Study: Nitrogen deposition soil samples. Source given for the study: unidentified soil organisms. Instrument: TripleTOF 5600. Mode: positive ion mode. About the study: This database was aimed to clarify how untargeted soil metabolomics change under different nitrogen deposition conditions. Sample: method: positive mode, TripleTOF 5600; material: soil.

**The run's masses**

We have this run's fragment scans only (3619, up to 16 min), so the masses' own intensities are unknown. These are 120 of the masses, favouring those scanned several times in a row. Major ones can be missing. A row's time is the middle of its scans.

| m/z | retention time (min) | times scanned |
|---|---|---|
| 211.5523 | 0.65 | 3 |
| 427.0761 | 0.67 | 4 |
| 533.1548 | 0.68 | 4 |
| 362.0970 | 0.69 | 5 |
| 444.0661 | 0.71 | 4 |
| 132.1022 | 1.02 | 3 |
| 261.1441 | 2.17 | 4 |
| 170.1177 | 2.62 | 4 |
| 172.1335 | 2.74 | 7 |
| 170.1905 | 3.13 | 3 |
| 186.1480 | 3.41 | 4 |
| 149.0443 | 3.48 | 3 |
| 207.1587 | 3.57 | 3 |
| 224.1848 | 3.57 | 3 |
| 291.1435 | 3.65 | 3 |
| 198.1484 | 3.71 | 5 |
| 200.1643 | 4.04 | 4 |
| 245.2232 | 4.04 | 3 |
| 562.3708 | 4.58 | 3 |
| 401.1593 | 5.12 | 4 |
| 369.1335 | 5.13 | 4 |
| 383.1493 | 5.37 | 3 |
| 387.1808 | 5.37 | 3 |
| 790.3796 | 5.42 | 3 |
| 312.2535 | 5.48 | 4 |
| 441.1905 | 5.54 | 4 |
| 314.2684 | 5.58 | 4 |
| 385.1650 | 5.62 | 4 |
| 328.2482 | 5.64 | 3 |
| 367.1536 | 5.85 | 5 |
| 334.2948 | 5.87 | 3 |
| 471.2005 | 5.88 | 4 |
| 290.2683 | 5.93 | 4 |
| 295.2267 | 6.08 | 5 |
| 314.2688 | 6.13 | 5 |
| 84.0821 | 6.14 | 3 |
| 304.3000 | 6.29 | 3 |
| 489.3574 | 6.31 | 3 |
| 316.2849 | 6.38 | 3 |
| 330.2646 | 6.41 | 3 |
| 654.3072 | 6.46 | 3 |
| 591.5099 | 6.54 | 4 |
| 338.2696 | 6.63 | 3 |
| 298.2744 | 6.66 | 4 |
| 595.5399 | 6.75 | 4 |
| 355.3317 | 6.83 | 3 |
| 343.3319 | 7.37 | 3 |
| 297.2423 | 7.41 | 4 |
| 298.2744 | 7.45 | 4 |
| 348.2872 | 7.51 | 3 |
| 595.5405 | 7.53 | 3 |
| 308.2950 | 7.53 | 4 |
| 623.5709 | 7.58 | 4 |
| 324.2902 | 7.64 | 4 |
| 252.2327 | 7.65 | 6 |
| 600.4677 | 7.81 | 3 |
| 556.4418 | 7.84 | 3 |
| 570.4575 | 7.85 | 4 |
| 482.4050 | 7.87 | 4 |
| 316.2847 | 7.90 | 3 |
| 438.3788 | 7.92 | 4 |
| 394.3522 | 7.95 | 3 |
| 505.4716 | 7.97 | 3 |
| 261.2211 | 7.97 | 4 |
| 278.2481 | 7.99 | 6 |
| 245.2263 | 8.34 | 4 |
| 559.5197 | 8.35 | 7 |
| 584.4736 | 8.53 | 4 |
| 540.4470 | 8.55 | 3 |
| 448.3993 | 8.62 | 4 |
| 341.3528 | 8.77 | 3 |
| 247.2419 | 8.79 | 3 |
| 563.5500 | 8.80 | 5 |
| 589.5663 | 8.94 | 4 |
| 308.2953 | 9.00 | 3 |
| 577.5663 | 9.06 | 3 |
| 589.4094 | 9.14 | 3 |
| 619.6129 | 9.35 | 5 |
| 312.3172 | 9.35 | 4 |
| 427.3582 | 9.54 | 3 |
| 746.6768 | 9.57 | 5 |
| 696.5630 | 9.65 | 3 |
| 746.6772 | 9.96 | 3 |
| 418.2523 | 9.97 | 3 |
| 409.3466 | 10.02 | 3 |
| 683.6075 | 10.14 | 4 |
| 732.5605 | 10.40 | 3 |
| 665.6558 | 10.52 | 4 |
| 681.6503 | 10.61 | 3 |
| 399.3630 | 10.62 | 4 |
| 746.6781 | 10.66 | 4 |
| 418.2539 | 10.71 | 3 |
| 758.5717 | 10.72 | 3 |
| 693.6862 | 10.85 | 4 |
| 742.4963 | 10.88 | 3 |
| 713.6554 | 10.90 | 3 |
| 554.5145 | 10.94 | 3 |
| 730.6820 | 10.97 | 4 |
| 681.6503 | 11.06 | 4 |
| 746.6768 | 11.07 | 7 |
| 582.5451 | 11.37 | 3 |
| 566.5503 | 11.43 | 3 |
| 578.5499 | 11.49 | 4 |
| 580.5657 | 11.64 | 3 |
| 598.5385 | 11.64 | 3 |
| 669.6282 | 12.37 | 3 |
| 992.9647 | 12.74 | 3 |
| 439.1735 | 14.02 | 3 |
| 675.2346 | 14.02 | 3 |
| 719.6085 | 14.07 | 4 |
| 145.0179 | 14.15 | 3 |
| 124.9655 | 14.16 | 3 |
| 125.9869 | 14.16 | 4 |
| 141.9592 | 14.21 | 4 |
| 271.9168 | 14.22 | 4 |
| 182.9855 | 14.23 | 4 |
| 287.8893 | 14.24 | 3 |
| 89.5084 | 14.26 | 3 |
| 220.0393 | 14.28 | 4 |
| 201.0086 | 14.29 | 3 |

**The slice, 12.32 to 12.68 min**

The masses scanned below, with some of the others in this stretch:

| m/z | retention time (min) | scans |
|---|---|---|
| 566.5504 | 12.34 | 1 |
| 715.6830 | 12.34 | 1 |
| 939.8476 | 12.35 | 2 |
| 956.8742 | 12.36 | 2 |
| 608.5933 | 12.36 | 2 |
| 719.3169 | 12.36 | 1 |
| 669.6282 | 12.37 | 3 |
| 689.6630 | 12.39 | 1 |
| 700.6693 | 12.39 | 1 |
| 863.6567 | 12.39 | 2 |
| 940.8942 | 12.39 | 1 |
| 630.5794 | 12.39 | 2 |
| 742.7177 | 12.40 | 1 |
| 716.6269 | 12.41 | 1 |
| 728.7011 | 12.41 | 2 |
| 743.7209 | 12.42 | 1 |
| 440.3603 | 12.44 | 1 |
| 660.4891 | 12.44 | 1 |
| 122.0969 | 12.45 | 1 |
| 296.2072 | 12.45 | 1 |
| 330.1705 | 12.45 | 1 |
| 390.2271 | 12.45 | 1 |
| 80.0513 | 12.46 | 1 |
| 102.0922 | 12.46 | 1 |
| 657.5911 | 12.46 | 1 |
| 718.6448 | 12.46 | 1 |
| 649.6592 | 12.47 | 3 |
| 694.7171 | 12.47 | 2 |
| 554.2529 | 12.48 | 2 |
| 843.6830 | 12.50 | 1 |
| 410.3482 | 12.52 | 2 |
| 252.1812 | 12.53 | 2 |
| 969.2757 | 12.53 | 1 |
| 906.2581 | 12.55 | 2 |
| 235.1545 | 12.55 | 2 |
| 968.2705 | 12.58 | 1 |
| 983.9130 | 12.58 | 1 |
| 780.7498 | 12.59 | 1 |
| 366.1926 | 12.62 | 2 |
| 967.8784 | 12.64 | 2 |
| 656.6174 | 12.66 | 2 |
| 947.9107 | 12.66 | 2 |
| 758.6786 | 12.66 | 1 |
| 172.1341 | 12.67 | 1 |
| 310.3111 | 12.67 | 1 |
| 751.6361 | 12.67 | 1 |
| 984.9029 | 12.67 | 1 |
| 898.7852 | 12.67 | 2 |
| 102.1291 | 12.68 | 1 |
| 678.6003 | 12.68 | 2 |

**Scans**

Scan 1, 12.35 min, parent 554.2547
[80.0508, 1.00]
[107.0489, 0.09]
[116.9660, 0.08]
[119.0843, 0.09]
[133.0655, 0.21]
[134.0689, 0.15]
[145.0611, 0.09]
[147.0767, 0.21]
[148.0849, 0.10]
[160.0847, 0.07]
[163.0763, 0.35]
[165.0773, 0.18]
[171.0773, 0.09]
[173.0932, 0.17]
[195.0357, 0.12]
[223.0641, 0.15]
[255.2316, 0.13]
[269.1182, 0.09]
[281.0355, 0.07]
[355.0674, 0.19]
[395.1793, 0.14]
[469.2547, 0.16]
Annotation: No annotation.

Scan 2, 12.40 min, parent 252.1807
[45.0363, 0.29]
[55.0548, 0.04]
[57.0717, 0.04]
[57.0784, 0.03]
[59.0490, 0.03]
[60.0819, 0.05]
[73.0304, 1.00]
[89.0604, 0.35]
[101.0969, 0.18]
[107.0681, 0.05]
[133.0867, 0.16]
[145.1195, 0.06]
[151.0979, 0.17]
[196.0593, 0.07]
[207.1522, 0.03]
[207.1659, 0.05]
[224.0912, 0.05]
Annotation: The ion is C11H26NO5+. Another ion of the same compound would help confirm this. Some main peaks are unassigned, so the spectrum may be mixed.

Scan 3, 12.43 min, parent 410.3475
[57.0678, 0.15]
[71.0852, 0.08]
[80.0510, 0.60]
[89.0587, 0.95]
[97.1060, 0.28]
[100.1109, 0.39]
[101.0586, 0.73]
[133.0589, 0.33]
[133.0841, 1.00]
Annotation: The ion is C21H48NO6+. This scan alone may not settle the call.

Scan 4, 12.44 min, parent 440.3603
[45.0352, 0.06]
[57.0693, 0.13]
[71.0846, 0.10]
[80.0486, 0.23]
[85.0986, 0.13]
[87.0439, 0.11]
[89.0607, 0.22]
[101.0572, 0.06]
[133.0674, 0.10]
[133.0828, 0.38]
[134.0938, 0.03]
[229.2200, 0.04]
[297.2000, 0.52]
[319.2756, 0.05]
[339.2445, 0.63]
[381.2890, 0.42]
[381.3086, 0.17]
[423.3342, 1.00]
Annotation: Mass differences fit NH3 to 423.3342, C3H9N to 381.2890. By mass alone: 89.0607 C4H9O2+, 87.0439 C4H7O2+, 71.0846 C5H11+, 57.0693 C4H9+.

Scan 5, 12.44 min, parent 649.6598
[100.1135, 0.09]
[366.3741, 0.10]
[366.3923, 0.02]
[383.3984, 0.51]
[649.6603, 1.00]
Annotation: [M+H]+ of C42H84N2O2; a weak lead is N-[6-(octadecanoylamino)hexyl]octadecanamide, CCCCCCCCCCCCCCCCCC(=O)NCCCCCCNC(=O)CCCCCCCCCCCCCCCCC or something close to it. Class: Fatty Acyls.
Peak assignments:
- m/z 366.3741 C24H48NO+
- m/z 383.3984 C24H51N2O+
- m/z 649.6603 precursor

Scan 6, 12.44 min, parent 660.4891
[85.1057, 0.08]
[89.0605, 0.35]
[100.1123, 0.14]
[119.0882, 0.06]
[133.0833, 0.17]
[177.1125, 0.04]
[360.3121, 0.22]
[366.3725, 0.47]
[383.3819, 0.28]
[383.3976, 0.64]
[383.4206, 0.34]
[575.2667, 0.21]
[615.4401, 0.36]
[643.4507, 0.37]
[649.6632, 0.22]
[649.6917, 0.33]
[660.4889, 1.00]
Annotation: Tentative composition C32H70NO12+. This spectrum alone may not be enough to confirm it.

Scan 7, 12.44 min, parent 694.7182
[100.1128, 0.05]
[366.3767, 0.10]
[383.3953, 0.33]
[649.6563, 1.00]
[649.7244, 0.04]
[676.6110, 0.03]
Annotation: Reads as inorganic or metal-containing ion. This scan alone may not settle the call.

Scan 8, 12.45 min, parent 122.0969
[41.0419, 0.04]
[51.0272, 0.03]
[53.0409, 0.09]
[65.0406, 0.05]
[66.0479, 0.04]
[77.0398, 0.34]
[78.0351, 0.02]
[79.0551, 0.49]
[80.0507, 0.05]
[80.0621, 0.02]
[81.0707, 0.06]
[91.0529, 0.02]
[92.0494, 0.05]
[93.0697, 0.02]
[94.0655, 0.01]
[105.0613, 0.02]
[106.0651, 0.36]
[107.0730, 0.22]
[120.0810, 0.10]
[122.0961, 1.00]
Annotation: Ion C8H12N+, likely [M+H]+ of C8H11N; structure open. Class: Pyridines and derivatives.
Peak assignments:
- m/z 79.0551 C6H7+ (loss of C2H5N)
- m/z 80.0507 C5H6N+ (loss of C3H6)
- m/z 81.0707 C6H9+ (loss of C2H3N)
- m/z 92.0494 C6H6N+ (loss of C2H6)
- m/z 106.0651 C7H8N+ (loss of CH4)
- m/z 107.0730 C7H9N+•
- m/z 122.0961 precursor
Structure candidates for C8H11N [M+H]+, most likely first:
- 2,4,6-Trimethylpyridine, Cc1cc(C)nc(C)c1: 28%
- 2,3,6-trimethylpyridine, Cc1ccc(C)c(C)n1: 6%
- 2,3,5-Trimethylpyridine, Cc1cnc(C)c(C)c1: 4%
- none of these: 62%

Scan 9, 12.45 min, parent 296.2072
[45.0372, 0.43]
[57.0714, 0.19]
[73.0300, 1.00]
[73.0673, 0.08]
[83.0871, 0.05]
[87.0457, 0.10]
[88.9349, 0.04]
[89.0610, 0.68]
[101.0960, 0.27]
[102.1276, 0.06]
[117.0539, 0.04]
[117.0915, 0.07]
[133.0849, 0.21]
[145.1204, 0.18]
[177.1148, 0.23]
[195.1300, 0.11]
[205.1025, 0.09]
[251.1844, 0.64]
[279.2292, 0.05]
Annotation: By mass alone: 117.0915 C6H13O2+, 102.1276 C6H16N+.

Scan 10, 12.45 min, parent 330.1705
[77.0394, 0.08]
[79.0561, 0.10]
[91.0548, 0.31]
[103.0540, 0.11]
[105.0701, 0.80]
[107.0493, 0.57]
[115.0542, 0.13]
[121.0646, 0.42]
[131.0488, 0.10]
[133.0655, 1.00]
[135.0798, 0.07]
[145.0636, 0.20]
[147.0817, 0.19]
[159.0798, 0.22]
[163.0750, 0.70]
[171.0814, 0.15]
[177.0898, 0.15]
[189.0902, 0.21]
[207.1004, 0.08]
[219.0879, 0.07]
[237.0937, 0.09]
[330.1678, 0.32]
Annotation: Formula C19H20O4, ion [M+NH4]+. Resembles 2,2`-{Methylenebis[(4,1-phenylene)oxymethylene]}bis(oxirane) (c1cc(OCC2CO2)ccc1Cc1ccc(OCC2CO2)cc1) but not peak for peak; possibly an isomer.
Peak assignments:
- m/z 77.0394 C6H5+
- m/z 91.0548 C7H7+
- m/z 103.0540 C8H7+
- m/z 107.0493 C7H7O+
- m/z 115.0542 C9H7+
- m/z 121.0646 C8H9O+
- m/z 133.0655 C9H9O+
- m/z 147.0817 C10H11O+
- m/z 159.0798 C11H11O+
- m/z 163.0750 C10H11O2+
- m/z 171.0814 C12H11O+
- m/z 189.0902 C12H13O2+
- m/z 330.1678 precursor

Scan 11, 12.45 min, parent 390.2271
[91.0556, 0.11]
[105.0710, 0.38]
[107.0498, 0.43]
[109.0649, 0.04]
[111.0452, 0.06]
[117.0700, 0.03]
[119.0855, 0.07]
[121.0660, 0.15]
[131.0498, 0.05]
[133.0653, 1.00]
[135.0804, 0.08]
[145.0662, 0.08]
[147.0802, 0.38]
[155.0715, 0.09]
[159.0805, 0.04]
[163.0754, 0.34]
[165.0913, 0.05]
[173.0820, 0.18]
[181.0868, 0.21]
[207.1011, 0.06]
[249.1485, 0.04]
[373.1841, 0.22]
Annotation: The ion is C22H32NO5+.
Peak assignments:
- m/z 105.0710 C8H9+
- m/z 107.0498 C7H7O+
- m/z 111.0452 C6H7O2+
- m/z 119.0855 C9H11+
- m/z 121.0660 C8H9O+
- m/z 131.0498 C9H7O+
- m/z 133.0653 C9H9O+
- m/z 135.0804 C9H11O+
- m/z 147.0802 C10H11O+
- m/z 155.0715 C8H11O3+
- m/z 159.0805 C11H11O+
- m/z 163.0754 C10H11O2+
- m/z 165.0913 C10H13O2+
- m/z 173.0820 C8H13O4+
- m/z 181.0868 C10H13O3+
- m/z 207.1011 C12H15O3+
- m/z 249.1485 C15H21O3+

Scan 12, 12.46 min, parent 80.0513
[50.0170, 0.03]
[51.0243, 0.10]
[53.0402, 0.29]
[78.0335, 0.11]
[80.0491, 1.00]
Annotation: The ion is C5H6N+.

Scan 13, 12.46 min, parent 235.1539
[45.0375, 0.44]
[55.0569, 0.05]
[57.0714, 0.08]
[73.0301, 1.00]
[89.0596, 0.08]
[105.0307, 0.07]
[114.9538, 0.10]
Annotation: Tentative composition C11H23O5+. Another ion of the same compound would help confirm this. Some main peaks are unassigned, so the spectrum may be mixed.

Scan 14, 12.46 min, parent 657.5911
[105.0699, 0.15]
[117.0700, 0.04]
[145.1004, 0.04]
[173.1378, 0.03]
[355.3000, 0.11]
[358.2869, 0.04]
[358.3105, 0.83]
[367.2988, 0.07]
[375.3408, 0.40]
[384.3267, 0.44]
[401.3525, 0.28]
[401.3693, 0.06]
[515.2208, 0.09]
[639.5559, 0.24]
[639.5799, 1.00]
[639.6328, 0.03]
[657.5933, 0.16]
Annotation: Ion C42H77N2O3+, likely [M+H]+ of C42H76N2O3; structure open. Class: Fatty Acyls.
Peak assignments:
- m/z 105.0699 C8H9+
- m/z 117.0700 C9H9+
- m/z 355.3000 C25H39O+
- m/z 358.3105 C24H40NO+
- m/z 384.3267 C26H42NO+
- m/z 401.3525 C26H45N2O+
- m/z 639.5559 C42H73NO3+•
- m/z 639.5799 C42H75N2O2+ (loss of H2O)
- m/z 657.5933 precursor

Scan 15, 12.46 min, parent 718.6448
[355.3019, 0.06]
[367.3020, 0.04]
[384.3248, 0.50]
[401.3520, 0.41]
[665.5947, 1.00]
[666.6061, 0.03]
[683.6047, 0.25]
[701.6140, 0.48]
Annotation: Ion C44H84N3O4+, likely [M+NH4]+ of C44H80N2O4; structure open.
Peak assignments:
- m/z 355.3019 C25H39O+
- m/z 401.3520 C26H45N2O+
- m/z 665.5947 C44H77N2O2+ (loss of 2 H2O + NH3)

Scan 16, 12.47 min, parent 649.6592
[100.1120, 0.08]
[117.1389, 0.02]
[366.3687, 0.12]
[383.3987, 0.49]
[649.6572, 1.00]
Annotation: [M+H]+ of C42H84N2O2; a weak lead is N-[6-(octadecanoylamino)hexyl]octadecanamide, CCCCCCCCCCCCCCCCCC(=O)NCCCCCCNC(=O)CCCCCCCCCCCCCCCCC or something close to it. Class: Fatty Acyls.
Peak assignments:
- m/z 100.1120 C6H14N+
- m/z 383.3987 C24H51N2O+
- m/z 649.6572 precursor

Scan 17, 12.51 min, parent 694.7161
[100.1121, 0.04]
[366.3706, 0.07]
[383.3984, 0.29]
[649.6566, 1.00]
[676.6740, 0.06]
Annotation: Reads as inorganic or metal-containing ion. This scan alone may not settle the call.

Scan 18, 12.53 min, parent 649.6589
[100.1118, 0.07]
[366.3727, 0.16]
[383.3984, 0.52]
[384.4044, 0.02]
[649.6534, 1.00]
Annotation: By mass alone: 100.1118 C6H14N+. Formula candidates: C42H85N2O2+, score 0.16.

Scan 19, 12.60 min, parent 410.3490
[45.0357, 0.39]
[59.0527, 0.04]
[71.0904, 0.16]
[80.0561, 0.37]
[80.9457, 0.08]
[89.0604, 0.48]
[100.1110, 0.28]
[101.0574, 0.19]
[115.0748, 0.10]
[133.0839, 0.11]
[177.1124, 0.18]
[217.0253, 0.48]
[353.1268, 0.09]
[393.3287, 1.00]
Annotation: The ion is C21H48NO6+. This scan alone may not settle the call.

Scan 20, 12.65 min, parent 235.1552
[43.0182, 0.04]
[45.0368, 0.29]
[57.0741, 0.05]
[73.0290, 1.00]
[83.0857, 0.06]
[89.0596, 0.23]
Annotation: Ion C11H23O5+, likely [M+H]+ of C11H22O5; structure open. Class: Carboxylic acids and derivatives.
Peak assignments:
- m/z 73.0290 C3H5O2+
- m/z 83.0857 C6H11+
- m/z 89.0596 C4H9O2+
Structure candidates for C11H22O5 [M+H]+, most likely first:
- 2-[2-(2-butoxyethoxy)ethoxy]ethyl formate, CCCCOCCOCCOCCOC=O: 20%
- none of these: 80%

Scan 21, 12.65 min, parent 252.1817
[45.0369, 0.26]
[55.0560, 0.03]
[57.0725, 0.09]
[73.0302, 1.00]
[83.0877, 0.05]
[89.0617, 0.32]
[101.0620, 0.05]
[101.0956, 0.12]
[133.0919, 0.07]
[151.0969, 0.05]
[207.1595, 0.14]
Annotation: Tentative composition C11H26NO5+. Another ion of the same compound would help confirm this. Some main peaks are unassigned, so the spectrum may be mixed.

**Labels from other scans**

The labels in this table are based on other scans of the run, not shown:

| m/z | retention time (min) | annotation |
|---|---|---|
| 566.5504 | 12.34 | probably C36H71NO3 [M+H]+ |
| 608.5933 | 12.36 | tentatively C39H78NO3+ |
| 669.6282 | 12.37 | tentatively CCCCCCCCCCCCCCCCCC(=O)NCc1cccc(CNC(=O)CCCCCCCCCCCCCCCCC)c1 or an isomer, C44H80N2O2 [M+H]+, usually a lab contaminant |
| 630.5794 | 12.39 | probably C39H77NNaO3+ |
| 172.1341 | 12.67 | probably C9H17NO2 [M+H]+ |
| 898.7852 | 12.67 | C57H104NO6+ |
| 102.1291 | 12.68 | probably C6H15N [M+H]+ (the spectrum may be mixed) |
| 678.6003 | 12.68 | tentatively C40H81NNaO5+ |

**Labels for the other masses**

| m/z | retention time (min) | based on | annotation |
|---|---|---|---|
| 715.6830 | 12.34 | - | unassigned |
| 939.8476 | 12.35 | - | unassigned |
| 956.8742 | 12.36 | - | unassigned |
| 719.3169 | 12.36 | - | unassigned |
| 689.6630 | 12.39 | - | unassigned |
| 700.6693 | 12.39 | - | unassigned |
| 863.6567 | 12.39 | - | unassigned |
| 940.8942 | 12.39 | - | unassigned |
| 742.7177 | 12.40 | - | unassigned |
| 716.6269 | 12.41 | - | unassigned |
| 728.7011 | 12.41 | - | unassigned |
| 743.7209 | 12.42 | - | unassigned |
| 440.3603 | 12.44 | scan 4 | unassigned |
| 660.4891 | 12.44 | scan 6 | tentatively C32H70NO12+ |
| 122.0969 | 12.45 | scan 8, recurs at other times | probably C8H11N [M+H]+ (perhaps background, or a peak's tail) |
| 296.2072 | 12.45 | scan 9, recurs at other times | unassigned (perhaps background, or a peak's tail) |
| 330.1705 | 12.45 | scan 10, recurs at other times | tentatively 2,2`-{Methylenebis[(4,1-phenylene)oxymethylene]}bis(oxirane) or an isomer, C19H20O4 [M+NH4]+, usually a lab contaminant (perhaps background, or a peak's tail) |
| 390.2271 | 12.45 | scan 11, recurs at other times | C22H32NO5+ (perhaps background, or a peak's tail) |
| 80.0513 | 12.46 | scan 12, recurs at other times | probably C5H6N+ (perhaps background, or a peak's tail) |
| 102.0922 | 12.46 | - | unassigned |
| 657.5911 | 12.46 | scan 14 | probably C42H76N2O3 [M+H]+ |
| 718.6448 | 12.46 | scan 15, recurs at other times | probably C44H80N2O4 [M+NH4]+ (perhaps background, or a peak's tail) |
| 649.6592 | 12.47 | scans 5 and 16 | tentatively N-[6-(octadecanoylamino)hexyl]octadecanamide or an isomer, C42H84N2O2 [M+H]+, usually a lab contaminant |
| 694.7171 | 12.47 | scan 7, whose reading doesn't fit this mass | unassigned |
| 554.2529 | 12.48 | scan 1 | unassigned |
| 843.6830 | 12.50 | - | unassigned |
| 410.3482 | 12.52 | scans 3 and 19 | probably C21H48NO6+ |
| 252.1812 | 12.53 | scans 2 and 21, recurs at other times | probably C11H26NO5+ (the spectrum may be mixed) (perhaps background, or a peak's tail) |
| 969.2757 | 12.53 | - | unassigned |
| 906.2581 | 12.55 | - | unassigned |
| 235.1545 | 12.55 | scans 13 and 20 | probably C11H22O5 [M+H]+ |
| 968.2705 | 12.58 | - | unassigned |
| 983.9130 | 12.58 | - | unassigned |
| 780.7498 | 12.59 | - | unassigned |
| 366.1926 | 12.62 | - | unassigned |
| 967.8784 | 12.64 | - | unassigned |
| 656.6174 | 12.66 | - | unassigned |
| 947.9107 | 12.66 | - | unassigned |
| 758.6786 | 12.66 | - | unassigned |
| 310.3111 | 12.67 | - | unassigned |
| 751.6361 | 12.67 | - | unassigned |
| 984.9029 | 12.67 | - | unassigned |